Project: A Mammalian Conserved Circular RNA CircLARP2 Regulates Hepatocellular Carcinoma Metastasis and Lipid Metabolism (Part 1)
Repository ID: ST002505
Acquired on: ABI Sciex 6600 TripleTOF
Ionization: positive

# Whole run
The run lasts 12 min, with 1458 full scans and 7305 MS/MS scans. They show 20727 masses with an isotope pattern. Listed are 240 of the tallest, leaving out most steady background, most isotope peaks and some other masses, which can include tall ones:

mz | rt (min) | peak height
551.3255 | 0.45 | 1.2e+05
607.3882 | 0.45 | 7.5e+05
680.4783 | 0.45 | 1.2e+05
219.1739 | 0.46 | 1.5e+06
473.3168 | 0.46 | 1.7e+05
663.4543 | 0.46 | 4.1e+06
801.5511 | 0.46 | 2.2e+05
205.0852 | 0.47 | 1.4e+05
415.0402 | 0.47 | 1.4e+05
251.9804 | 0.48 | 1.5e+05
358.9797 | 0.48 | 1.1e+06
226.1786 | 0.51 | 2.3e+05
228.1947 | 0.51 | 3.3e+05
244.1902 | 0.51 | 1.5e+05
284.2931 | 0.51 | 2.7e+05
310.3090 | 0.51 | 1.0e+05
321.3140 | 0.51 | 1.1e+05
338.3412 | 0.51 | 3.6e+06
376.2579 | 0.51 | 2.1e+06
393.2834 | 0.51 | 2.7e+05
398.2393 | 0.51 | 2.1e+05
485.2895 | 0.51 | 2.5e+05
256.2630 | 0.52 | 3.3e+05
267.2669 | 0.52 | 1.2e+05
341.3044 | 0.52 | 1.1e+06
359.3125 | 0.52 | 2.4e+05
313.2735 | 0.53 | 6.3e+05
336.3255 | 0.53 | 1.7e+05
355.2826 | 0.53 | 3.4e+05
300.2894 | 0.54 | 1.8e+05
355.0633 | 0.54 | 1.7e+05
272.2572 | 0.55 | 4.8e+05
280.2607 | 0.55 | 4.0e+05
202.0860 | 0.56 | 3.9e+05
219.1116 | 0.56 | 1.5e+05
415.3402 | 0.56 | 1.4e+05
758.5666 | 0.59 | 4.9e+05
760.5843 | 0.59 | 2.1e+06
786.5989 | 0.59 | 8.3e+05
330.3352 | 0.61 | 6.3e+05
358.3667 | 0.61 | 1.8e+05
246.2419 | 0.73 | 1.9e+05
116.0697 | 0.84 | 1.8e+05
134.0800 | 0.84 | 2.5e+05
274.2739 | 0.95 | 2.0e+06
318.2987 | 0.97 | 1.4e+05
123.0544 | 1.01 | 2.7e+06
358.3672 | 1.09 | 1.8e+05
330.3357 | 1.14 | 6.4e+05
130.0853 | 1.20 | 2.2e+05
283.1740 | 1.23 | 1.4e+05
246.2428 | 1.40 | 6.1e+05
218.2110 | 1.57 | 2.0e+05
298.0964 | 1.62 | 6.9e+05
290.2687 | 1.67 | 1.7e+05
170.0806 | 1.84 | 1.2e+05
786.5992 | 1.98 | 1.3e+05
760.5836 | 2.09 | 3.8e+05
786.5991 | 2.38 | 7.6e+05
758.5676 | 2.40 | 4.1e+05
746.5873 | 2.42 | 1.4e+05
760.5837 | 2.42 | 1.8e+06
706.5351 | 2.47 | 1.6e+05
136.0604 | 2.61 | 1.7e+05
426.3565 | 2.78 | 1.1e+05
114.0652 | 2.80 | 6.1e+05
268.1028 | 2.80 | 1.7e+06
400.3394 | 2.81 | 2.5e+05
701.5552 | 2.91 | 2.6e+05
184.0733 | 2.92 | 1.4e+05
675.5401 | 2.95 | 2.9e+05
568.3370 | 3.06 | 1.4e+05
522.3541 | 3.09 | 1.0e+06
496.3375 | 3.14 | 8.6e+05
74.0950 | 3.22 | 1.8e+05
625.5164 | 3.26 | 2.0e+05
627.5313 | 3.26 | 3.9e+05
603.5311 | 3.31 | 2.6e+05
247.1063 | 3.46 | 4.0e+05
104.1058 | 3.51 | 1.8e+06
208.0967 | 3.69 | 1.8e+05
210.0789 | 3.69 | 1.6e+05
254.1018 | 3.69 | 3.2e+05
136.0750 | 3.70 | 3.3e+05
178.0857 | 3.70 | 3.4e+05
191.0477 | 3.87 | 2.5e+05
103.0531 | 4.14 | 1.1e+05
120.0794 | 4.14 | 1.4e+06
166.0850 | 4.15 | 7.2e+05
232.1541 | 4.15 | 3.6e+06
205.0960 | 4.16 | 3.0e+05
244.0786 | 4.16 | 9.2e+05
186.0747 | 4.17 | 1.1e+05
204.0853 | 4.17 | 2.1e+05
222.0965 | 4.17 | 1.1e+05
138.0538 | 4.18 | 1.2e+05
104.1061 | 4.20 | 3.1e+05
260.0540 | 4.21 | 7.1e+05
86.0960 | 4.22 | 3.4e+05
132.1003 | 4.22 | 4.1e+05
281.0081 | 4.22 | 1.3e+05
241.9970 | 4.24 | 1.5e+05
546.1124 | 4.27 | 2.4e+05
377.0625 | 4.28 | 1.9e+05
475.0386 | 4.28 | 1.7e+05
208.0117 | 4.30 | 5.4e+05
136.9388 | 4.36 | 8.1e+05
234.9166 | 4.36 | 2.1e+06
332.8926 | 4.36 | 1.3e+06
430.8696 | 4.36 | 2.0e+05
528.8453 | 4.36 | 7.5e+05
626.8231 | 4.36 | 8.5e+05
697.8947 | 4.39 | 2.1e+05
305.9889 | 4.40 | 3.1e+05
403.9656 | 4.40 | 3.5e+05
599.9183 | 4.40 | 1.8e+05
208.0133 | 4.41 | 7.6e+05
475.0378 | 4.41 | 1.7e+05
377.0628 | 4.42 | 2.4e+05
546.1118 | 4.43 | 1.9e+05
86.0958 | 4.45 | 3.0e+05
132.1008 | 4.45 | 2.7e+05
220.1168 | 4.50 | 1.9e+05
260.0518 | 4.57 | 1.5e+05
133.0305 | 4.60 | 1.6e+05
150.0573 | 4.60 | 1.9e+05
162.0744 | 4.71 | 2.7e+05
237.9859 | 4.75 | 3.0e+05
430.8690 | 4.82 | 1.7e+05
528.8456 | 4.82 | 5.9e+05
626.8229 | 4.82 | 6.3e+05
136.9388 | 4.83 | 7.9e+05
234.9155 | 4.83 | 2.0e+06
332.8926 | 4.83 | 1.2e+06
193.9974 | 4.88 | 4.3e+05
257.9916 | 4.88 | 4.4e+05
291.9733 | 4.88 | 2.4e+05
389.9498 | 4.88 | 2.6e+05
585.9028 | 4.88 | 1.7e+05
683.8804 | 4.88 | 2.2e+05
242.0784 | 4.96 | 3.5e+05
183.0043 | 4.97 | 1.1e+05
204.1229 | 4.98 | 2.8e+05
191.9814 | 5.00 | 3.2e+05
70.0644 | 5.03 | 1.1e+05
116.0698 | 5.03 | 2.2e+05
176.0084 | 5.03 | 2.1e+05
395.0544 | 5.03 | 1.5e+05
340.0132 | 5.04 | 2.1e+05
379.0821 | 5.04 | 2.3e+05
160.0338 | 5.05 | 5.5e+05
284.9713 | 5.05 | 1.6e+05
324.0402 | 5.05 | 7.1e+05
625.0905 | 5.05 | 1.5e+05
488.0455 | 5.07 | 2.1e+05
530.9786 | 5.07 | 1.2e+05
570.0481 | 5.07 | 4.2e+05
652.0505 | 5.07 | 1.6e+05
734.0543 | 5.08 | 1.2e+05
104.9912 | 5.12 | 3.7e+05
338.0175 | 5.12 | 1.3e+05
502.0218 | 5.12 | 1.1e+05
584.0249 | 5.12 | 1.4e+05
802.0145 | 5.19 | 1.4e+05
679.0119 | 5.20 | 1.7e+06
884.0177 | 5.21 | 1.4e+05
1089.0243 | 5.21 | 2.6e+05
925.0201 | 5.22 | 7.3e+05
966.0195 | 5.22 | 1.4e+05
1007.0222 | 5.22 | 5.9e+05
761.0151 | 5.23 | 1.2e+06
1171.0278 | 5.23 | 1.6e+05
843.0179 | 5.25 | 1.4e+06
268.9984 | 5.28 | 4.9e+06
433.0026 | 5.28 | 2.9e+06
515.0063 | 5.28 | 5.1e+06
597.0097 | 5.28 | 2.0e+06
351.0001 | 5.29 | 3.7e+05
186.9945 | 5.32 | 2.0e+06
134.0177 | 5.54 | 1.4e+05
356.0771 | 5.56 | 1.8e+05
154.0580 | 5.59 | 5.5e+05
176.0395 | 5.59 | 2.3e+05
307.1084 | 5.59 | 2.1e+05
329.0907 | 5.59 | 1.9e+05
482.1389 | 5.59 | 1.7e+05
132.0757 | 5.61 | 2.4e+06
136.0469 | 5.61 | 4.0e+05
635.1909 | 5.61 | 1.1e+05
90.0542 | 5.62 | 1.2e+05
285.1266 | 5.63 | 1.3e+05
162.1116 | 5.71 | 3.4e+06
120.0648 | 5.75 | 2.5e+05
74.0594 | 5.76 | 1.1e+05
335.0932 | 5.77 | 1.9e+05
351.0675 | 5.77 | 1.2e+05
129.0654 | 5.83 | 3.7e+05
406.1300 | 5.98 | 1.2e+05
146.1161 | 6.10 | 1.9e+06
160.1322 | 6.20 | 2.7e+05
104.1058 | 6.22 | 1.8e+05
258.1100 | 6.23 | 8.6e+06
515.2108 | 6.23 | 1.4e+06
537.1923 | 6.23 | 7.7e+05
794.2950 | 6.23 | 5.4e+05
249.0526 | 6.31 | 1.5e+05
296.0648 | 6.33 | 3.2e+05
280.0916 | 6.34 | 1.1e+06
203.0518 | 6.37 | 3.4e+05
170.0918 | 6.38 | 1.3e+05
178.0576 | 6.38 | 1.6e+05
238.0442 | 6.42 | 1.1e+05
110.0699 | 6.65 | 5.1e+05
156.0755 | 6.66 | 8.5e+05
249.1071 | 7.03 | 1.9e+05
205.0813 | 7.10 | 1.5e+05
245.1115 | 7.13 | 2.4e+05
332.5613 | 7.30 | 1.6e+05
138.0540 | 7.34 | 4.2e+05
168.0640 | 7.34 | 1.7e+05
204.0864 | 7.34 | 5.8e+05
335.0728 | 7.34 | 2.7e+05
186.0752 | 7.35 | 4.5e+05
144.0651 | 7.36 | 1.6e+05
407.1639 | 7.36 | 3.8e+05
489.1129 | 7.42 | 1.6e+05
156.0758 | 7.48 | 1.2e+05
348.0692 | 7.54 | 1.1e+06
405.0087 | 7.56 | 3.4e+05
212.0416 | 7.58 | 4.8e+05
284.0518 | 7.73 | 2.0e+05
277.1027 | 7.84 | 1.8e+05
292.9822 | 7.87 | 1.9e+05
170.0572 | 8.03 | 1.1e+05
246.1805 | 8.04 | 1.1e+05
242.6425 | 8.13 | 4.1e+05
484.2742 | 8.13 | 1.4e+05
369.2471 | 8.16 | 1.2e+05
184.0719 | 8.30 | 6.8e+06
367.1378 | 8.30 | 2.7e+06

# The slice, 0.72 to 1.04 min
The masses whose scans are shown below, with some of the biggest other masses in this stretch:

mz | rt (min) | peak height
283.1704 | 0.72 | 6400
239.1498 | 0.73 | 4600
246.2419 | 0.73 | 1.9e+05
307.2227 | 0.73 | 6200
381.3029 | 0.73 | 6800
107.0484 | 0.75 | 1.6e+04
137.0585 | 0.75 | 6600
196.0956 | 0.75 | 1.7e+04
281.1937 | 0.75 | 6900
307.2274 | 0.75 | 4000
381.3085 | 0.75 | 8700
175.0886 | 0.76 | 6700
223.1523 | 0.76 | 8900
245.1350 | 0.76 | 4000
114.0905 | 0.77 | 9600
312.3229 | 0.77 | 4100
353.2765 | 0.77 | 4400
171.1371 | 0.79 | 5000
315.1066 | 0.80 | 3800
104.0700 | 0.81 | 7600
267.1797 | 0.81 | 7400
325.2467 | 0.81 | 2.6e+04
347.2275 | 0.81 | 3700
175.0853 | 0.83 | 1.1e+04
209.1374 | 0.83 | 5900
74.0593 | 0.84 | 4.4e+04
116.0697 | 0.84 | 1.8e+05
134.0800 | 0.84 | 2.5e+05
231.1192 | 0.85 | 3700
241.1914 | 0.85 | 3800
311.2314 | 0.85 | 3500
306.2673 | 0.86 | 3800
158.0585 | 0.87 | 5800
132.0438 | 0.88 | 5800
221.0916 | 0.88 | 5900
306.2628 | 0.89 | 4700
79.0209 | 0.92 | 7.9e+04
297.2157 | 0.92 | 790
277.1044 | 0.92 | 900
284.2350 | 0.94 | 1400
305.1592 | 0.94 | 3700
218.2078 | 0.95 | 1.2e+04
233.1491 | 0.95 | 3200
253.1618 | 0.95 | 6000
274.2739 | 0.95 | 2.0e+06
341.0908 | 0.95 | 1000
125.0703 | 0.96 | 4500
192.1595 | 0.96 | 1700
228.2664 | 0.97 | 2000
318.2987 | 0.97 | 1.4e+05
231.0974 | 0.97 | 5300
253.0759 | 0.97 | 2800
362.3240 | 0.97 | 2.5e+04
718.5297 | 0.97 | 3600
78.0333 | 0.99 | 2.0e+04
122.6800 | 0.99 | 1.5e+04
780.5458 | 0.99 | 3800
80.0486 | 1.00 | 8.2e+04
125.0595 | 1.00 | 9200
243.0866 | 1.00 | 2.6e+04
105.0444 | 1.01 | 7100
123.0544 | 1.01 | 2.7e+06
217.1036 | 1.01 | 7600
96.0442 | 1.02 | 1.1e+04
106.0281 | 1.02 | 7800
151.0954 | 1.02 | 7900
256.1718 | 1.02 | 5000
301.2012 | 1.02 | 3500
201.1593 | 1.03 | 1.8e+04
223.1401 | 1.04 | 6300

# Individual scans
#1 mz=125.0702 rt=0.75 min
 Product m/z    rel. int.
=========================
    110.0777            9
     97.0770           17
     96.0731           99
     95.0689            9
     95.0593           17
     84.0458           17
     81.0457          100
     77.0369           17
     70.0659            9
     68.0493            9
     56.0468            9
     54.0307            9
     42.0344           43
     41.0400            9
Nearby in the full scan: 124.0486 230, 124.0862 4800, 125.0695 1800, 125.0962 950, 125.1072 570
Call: Best ion formula, uncertain: C6H9N2O+. A better scan would help confirm this. The spectrum may be mixed.
Ranked candidates for C6H8N2O [M+H]+: Cn1cnc(CC=O)c1: 0.12 | 2-(3-methylimidazol-4-yl)acetaldehyde, Cn1cncc1CC=O: 0.04 | not listed: 0.84
Fragment ions: m/z 42.0344 C2H4N+ | m/z 68.0493 C4H6N+ | m/z 70.0659 C4H8N+ | m/z 81.0457 C4H5N2+ | m/z 95.0593 C5H7N2+

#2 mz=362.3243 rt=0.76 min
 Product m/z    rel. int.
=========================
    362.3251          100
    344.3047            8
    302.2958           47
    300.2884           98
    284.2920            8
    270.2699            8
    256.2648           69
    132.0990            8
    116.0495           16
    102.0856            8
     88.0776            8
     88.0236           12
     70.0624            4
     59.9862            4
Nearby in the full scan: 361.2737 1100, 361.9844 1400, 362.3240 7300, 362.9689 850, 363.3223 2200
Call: Tentatively CCCCCCCCCCCCN(CCOCCO)CCOCCO or a related isomer (C20H43NO4, [M+H]+). Class: Organonitrogen compounds. A better scan would help confirm this.
Fragment ions: m/z 256.2648 C16H34NO+ | m/z 284.2920 C18H38NO+ | m/z 300.2884 C18H38NO2+ | m/z 362.3251 C20H44NO4+ precursor

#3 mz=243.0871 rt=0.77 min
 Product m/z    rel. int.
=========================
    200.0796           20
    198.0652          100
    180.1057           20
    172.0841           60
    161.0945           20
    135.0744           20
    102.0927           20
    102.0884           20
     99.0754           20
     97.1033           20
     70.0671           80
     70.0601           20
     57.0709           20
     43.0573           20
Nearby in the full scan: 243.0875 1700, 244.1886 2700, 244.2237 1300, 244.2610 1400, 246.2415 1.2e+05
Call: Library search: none. No confident formula. Neutral losses: CH3NO to 198.0652. Fragments with one fitting formula: 57.0709 C4H9+. The spectrum may be mixed.

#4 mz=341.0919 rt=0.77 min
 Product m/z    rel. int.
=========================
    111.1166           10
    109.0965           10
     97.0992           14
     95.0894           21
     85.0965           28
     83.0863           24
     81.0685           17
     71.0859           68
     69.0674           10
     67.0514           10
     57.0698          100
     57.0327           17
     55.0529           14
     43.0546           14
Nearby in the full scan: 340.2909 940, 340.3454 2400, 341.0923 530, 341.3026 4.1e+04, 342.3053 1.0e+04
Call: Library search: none. No confident formula. Fragments with one fitting formula: 111.1166 C8H15+, 83.0863 C6H11+, 71.0859 C5H11+, 57.0698 C4H9+, 57.0327 C3H5O+, 55.0529 C4H7+, 43.0546 C3H7+. The spectrum may be mixed.

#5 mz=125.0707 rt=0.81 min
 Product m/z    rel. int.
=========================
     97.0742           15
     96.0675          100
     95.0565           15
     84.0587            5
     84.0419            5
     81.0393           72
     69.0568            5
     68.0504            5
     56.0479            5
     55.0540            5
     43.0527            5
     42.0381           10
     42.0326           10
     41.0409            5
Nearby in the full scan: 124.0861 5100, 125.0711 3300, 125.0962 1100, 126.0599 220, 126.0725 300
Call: Likely formula C6H8N2O ([M+H]+, ion C6H9N2O+).

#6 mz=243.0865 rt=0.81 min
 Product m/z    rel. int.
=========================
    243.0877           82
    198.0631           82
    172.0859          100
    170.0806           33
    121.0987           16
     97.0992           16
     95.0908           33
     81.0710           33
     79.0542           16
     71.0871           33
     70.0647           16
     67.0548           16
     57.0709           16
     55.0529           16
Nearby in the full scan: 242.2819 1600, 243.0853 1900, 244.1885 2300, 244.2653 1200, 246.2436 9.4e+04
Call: Tentatively lumichrome, Cc1cc2nc3[nH]c(=O)[nH]c(=O)c3nc2cc1C or a related isomer (C12H10N4O2, [M+H]+). The spectrum may be mixed.

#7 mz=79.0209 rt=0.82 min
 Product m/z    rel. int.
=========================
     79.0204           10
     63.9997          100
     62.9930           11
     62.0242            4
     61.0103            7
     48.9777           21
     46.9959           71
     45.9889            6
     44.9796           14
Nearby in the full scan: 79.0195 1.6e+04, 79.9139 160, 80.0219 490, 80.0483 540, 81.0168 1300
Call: Best ion formula, uncertain: C2H7OS+. The call may need more than this one scan. Much of the strong signal is not assigned to this ion.

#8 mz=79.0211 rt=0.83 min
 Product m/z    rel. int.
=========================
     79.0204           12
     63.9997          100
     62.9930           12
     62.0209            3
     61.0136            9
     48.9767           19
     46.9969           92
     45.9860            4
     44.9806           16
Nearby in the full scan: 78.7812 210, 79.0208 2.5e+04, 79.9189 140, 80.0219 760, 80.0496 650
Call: Best ion formula, uncertain: C2H7OS+. The call may need more than this one scan. Much of the strong signal is not assigned to this ion.

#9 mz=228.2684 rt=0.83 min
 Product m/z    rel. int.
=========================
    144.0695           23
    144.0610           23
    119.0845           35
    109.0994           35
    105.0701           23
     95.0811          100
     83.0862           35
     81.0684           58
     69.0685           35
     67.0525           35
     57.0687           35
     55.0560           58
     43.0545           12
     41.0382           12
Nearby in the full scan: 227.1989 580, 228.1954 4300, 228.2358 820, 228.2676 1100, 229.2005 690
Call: Best ion formula, uncertain: C15H34N+. The call may need more than this one scan. Much of the strong signal is not assigned to this ion. The spectrum may be mixed.

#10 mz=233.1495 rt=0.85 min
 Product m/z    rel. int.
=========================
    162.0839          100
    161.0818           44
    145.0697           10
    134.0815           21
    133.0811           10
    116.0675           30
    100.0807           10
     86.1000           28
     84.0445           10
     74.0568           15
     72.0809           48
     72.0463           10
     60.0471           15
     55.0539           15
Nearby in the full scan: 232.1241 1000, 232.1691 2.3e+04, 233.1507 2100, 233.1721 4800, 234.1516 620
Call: Best ion formula, uncertain: C13H22NaO2+. This ion alone may not settle the call. Much of the strong signal is not assigned to this ion. The spectrum may be mixed.

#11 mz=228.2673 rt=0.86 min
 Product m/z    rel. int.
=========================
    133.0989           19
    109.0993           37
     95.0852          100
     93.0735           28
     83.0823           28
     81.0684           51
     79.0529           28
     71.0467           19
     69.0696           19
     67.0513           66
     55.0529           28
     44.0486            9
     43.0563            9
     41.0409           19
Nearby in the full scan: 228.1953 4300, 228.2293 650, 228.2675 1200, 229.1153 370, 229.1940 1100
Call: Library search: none. No confident formula. Fragments with one fitting formula: 44.0486 C2H6N+. The spectrum may be mixed.

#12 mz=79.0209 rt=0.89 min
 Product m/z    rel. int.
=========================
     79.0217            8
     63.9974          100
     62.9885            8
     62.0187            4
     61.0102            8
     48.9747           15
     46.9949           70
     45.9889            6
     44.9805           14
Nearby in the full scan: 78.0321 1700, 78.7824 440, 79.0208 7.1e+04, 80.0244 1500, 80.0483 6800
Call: Composition C2H7OS+; not identified further. Class: Sulfoxides.
Fragment ions: m/z 44.9805 CHS+ | m/z 46.9949 CH3S+ | m/z 48.9747 HOS+ | m/z 61.0102 C2H5S+ | m/z 62.9885 CH3OS+ | m/z 79.0217 C2H7OS+ precursor

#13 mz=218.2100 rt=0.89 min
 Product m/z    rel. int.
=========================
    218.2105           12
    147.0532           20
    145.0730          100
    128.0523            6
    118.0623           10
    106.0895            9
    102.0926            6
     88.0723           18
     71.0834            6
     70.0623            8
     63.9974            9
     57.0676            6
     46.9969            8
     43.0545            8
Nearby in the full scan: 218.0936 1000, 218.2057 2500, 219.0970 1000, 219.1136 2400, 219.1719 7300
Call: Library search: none. No confident formula. Fragments with one fitting formula: 43.0545 C3H7+.

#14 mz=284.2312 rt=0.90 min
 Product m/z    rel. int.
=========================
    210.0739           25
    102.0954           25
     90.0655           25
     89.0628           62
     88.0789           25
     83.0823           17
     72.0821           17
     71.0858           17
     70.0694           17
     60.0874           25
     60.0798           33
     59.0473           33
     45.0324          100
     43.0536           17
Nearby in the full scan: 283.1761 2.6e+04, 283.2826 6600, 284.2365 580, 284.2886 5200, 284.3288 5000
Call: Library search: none. No confident formula. Fragments with one fitting formula: 71.0858 C5H11+, 60.0798 C3H10N+, 45.0324 C2H5O+, 43.0536 C3H7+.

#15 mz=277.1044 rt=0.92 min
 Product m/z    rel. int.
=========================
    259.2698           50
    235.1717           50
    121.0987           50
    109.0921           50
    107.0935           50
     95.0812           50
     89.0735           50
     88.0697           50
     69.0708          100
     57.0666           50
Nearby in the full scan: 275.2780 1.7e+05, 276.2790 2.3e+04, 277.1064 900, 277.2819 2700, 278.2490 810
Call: Composition C10H22KO6+; not identified further. This ion alone may not settle the call. The spectrum may be mixed.

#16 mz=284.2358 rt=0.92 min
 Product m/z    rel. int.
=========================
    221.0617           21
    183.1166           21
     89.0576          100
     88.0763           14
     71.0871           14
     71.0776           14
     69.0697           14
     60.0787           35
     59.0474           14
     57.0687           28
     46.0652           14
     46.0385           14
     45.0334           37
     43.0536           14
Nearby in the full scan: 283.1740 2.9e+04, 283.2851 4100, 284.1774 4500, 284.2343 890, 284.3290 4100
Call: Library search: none. No confident formula. Fragments with one fitting formula: 88.0763 C4H10NO+, 69.0697 C5H9+, 57.0687 C4H9+, 46.0652 C2H8N+, 45.0334 C2H5O+, 43.0536 C3H7+. The spectrum may be mixed.

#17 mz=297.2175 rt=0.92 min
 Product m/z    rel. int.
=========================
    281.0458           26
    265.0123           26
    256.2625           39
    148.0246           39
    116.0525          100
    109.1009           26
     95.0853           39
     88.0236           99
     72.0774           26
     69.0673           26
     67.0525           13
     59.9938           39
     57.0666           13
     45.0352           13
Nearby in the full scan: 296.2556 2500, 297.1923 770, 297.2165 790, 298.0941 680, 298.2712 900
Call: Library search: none. No confident formula. Fragments with one fitting formula: 109.1009 C8H13+, 95.0853 C7H11+. The spectrum may be mixed.

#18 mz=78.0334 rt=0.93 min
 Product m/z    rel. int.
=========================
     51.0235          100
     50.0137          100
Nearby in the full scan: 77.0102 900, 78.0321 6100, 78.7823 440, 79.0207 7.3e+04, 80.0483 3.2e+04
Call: Best ion formula, uncertain: C5H4N+. Possibly formed in the source.
Fragment ions: m/z 51.0235 C4H3+

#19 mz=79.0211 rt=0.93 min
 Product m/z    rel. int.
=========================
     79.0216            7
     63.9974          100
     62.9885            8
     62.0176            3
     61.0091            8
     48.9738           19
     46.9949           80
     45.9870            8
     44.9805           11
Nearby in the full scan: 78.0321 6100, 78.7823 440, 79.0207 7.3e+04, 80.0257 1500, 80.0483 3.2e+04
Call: Composition C2H7OS+; not identified further. Class: Sulfoxides.
Fragment ions: m/z 44.9805 CHS+ | m/z 46.9949 CH3S+ | m/z 48.9738 HOS+ | m/z 61.0091 C2H5S+ | m/z 62.9885 CH3OS+ | m/z 79.0216 C2H7OS+ precursor

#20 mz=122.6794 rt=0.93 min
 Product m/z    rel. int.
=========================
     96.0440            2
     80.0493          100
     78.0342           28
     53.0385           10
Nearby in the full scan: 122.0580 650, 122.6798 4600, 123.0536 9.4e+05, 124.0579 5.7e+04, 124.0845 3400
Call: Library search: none. No confident formula. The spectrum may be mixed.

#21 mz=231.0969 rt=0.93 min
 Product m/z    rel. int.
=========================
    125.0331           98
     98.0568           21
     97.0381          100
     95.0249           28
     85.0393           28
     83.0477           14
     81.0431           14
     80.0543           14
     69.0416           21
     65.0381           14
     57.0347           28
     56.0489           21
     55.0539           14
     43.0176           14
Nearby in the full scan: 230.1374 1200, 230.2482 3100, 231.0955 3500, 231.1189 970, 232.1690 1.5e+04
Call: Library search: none. Ranked ion formulas (unconfirmed): C9H15N2O5+, score 0.30. Neutral losses: C6H10O4 to 85.0393. Fragments with one fitting formula: 85.0393 C3H5N2O+, 57.0347 C3H5O+, 56.0489 C3H6N+, 55.0539 C4H7+, 43.0176 C2H3O+.

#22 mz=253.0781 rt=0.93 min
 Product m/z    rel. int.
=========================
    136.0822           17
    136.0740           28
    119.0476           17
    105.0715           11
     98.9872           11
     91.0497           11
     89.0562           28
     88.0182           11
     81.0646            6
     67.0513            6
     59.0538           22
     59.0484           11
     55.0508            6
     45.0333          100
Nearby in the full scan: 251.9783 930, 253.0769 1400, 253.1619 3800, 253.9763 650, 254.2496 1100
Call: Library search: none. No confident formula. Fragments with one fitting formula: 59.0484 C3H7O+, 45.0333 C2H5O+. The spectrum may be mixed.

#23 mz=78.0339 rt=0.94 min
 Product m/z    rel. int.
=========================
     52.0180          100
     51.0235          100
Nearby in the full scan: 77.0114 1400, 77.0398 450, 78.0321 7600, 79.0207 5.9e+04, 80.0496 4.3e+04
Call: Best ion formula, uncertain: C5H4N+. Possibly formed in the source.
Fragment ions: m/z 51.0235 C4H3+ | m/z 52.0180 C3H2N+

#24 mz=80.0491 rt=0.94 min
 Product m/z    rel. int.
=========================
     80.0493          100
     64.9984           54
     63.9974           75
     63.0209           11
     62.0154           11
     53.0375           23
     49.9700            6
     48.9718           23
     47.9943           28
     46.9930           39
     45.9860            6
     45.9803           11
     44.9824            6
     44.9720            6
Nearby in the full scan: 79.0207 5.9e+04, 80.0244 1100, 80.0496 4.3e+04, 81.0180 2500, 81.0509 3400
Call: Composition C5H6N+; not identified further. Possibly formed in the source. Much of the strong signal is not assigned to this ion.

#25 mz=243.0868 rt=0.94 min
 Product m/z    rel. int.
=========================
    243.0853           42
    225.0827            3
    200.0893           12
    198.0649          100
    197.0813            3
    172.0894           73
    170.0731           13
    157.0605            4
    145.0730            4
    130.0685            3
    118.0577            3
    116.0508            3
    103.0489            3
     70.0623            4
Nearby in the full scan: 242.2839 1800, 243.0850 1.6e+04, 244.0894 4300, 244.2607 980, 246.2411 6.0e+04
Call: C12H10N4O2, seen as [M+H]+. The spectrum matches lumichrome, c12nc3cc(C)c(C)cc3nc1c(=O)[nH]c(=O)[nH]2 (MSI level 2). Class: Organoheterocyclic compounds / Pteridines and derivatives.
Fragment ions: m/z 197.0813 C11H9N4+ | m/z 198.0649 C11H8N3O+ | m/z 243.0853 C12H11N4O2+ precursor

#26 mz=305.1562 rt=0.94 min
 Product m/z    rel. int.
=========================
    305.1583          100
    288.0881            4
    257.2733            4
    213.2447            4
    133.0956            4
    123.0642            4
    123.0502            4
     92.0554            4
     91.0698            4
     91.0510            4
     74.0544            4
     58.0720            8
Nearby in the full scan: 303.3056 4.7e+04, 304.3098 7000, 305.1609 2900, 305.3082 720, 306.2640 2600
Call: Best ion formula, uncertain: C12H26NaO7+. This ion alone may not settle the call.

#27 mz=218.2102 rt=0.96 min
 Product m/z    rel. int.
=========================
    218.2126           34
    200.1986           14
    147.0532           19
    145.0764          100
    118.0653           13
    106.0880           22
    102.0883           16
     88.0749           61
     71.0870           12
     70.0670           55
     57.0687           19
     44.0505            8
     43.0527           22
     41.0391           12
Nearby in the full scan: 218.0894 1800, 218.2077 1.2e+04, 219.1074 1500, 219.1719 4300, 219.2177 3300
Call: Likely formula C12H27NO2 ([M+H]+, ion C12H28NO2+). Much of the strong signal is not assigned to this ion.

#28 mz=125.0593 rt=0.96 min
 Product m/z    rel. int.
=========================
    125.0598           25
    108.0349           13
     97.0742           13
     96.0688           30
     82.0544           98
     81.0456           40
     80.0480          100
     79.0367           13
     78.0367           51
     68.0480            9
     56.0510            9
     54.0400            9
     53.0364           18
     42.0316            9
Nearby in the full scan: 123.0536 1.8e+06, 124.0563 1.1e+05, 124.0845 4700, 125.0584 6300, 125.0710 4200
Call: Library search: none. No confident formula. Neutral losses: HNCO to 82.0544. Fragments with one fitting formula: 81.0456 C4H5N2+. The spectrum may be mixed.

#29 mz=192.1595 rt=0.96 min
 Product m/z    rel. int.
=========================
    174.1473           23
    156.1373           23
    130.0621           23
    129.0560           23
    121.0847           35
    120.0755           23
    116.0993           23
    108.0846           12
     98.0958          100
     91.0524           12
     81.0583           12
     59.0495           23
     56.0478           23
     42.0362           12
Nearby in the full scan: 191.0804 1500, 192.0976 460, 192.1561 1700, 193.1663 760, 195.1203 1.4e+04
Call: Tentatively Triisopropanolamine, CC(O)CN(CC(C)O)CC(C)O (C9H21NO3, [M+H]+).

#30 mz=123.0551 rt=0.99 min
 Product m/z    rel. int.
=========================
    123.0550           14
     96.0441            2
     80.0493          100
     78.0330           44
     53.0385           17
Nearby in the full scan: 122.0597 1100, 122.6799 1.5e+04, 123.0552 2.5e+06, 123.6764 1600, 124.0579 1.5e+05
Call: C6H6N2O, seen as [M+H]+. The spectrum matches Nicotinamide, c1ncccc1C(=N)O (MSI level 2). No standard was run, so an isomer is possible. Class: Organoheterocyclic compounds > Pyridines and derivatives.
Fragment ions: m/z 53.0385 C4H5+ | m/z 78.0330 C5H4N+ | m/z 80.0493 C5H6N+ | m/z 96.0441 C5H6NO+ | m/z 123.0550 C6H7N2O+ precursor

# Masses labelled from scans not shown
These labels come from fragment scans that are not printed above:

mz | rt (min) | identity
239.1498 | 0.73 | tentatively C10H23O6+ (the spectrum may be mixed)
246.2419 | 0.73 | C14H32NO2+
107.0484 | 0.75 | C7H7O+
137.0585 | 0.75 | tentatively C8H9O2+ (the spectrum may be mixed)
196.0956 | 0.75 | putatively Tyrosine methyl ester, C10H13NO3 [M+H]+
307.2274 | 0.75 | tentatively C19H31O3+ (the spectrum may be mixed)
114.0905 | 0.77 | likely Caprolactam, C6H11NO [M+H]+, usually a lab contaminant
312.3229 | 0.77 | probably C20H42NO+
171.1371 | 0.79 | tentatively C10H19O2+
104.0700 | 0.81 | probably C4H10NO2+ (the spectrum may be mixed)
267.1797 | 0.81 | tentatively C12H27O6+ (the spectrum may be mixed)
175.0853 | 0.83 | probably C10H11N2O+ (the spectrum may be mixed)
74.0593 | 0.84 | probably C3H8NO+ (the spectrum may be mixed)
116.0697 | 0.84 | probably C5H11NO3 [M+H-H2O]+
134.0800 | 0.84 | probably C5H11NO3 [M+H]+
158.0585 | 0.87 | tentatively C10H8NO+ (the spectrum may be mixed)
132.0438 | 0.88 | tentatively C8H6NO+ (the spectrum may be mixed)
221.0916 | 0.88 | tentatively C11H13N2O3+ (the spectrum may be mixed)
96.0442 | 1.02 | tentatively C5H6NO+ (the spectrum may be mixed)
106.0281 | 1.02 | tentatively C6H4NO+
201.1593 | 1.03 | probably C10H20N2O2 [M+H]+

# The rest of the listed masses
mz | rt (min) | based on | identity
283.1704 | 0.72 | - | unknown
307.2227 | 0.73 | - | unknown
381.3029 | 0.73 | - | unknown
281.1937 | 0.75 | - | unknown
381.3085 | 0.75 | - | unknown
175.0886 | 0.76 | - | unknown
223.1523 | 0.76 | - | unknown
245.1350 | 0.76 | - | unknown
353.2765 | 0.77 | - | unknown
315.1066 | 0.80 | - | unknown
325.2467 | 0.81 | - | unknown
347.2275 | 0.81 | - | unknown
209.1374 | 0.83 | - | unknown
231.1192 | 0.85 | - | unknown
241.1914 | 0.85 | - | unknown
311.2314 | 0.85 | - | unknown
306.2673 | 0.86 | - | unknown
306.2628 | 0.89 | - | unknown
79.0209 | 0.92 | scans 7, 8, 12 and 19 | tentatively C2H7OS+ (the spectrum may be mixed)
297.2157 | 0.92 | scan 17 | unknown
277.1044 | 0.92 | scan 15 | probably C10H22KO6+ (the spectrum may be mixed)
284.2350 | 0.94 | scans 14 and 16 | unknown
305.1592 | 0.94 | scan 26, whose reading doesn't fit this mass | unknown
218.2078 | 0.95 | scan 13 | unknown
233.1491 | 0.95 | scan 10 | tentatively C13H22NaO2+ (the spectrum may be mixed)
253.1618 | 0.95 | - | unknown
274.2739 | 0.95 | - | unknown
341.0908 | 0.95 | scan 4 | unknown
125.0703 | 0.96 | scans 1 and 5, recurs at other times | probably C6H8N2O [M+H]+ (perhaps background, or a peak's tail)
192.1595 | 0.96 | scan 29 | tentatively Triisopropanolamine, C9H21NO3 [M+H]+, usually a lab contaminant
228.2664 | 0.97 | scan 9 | tentatively C15H34N+ (the spectrum may be mixed)
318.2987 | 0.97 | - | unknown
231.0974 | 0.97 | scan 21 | unknown
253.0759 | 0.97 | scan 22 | unknown
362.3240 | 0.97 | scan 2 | tentatively CCCCCCCCCCCCN(CCOCCO)CCOCCO or an isomer, C20H43NO4 [M+H]+, usually a lab contaminant
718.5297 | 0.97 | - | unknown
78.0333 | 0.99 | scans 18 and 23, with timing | C5H4N+, probably an in-source fragment of the molecule that gives 123.0544 (putatively Nicotinamide)
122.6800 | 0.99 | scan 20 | unknown
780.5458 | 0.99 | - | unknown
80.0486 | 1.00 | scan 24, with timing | C5H6N+, probably an in-source fragment of the molecule that gives 123.0544 (putatively Nicotinamide)
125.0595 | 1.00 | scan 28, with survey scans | probably an isotope peak of 123.0544
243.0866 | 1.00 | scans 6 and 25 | putatively lumichrome, C12H10N4O2 [M+H]+
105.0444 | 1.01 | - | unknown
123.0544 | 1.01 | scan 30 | putatively Nicotinamide, C6H6N2O [M+H]+
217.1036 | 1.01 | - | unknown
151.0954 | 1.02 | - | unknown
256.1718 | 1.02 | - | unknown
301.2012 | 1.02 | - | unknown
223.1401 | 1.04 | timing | probably [M+Na]+ of the molecule that gives 201.1593 (C10H20N2O2)

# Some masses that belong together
- At 1.01 min, 3 masses probably come from one molecule, putatively Nicotinamide (C6H6N2O): 123.0544 [M+H]+, 78.0333 fragment and 80.0486 fragment.
- At 1.03 min, 2 masses probably come from one molecule, C10H20N2O2: 201.1593 [M+H]+ and 223.1401 [M+Na]+.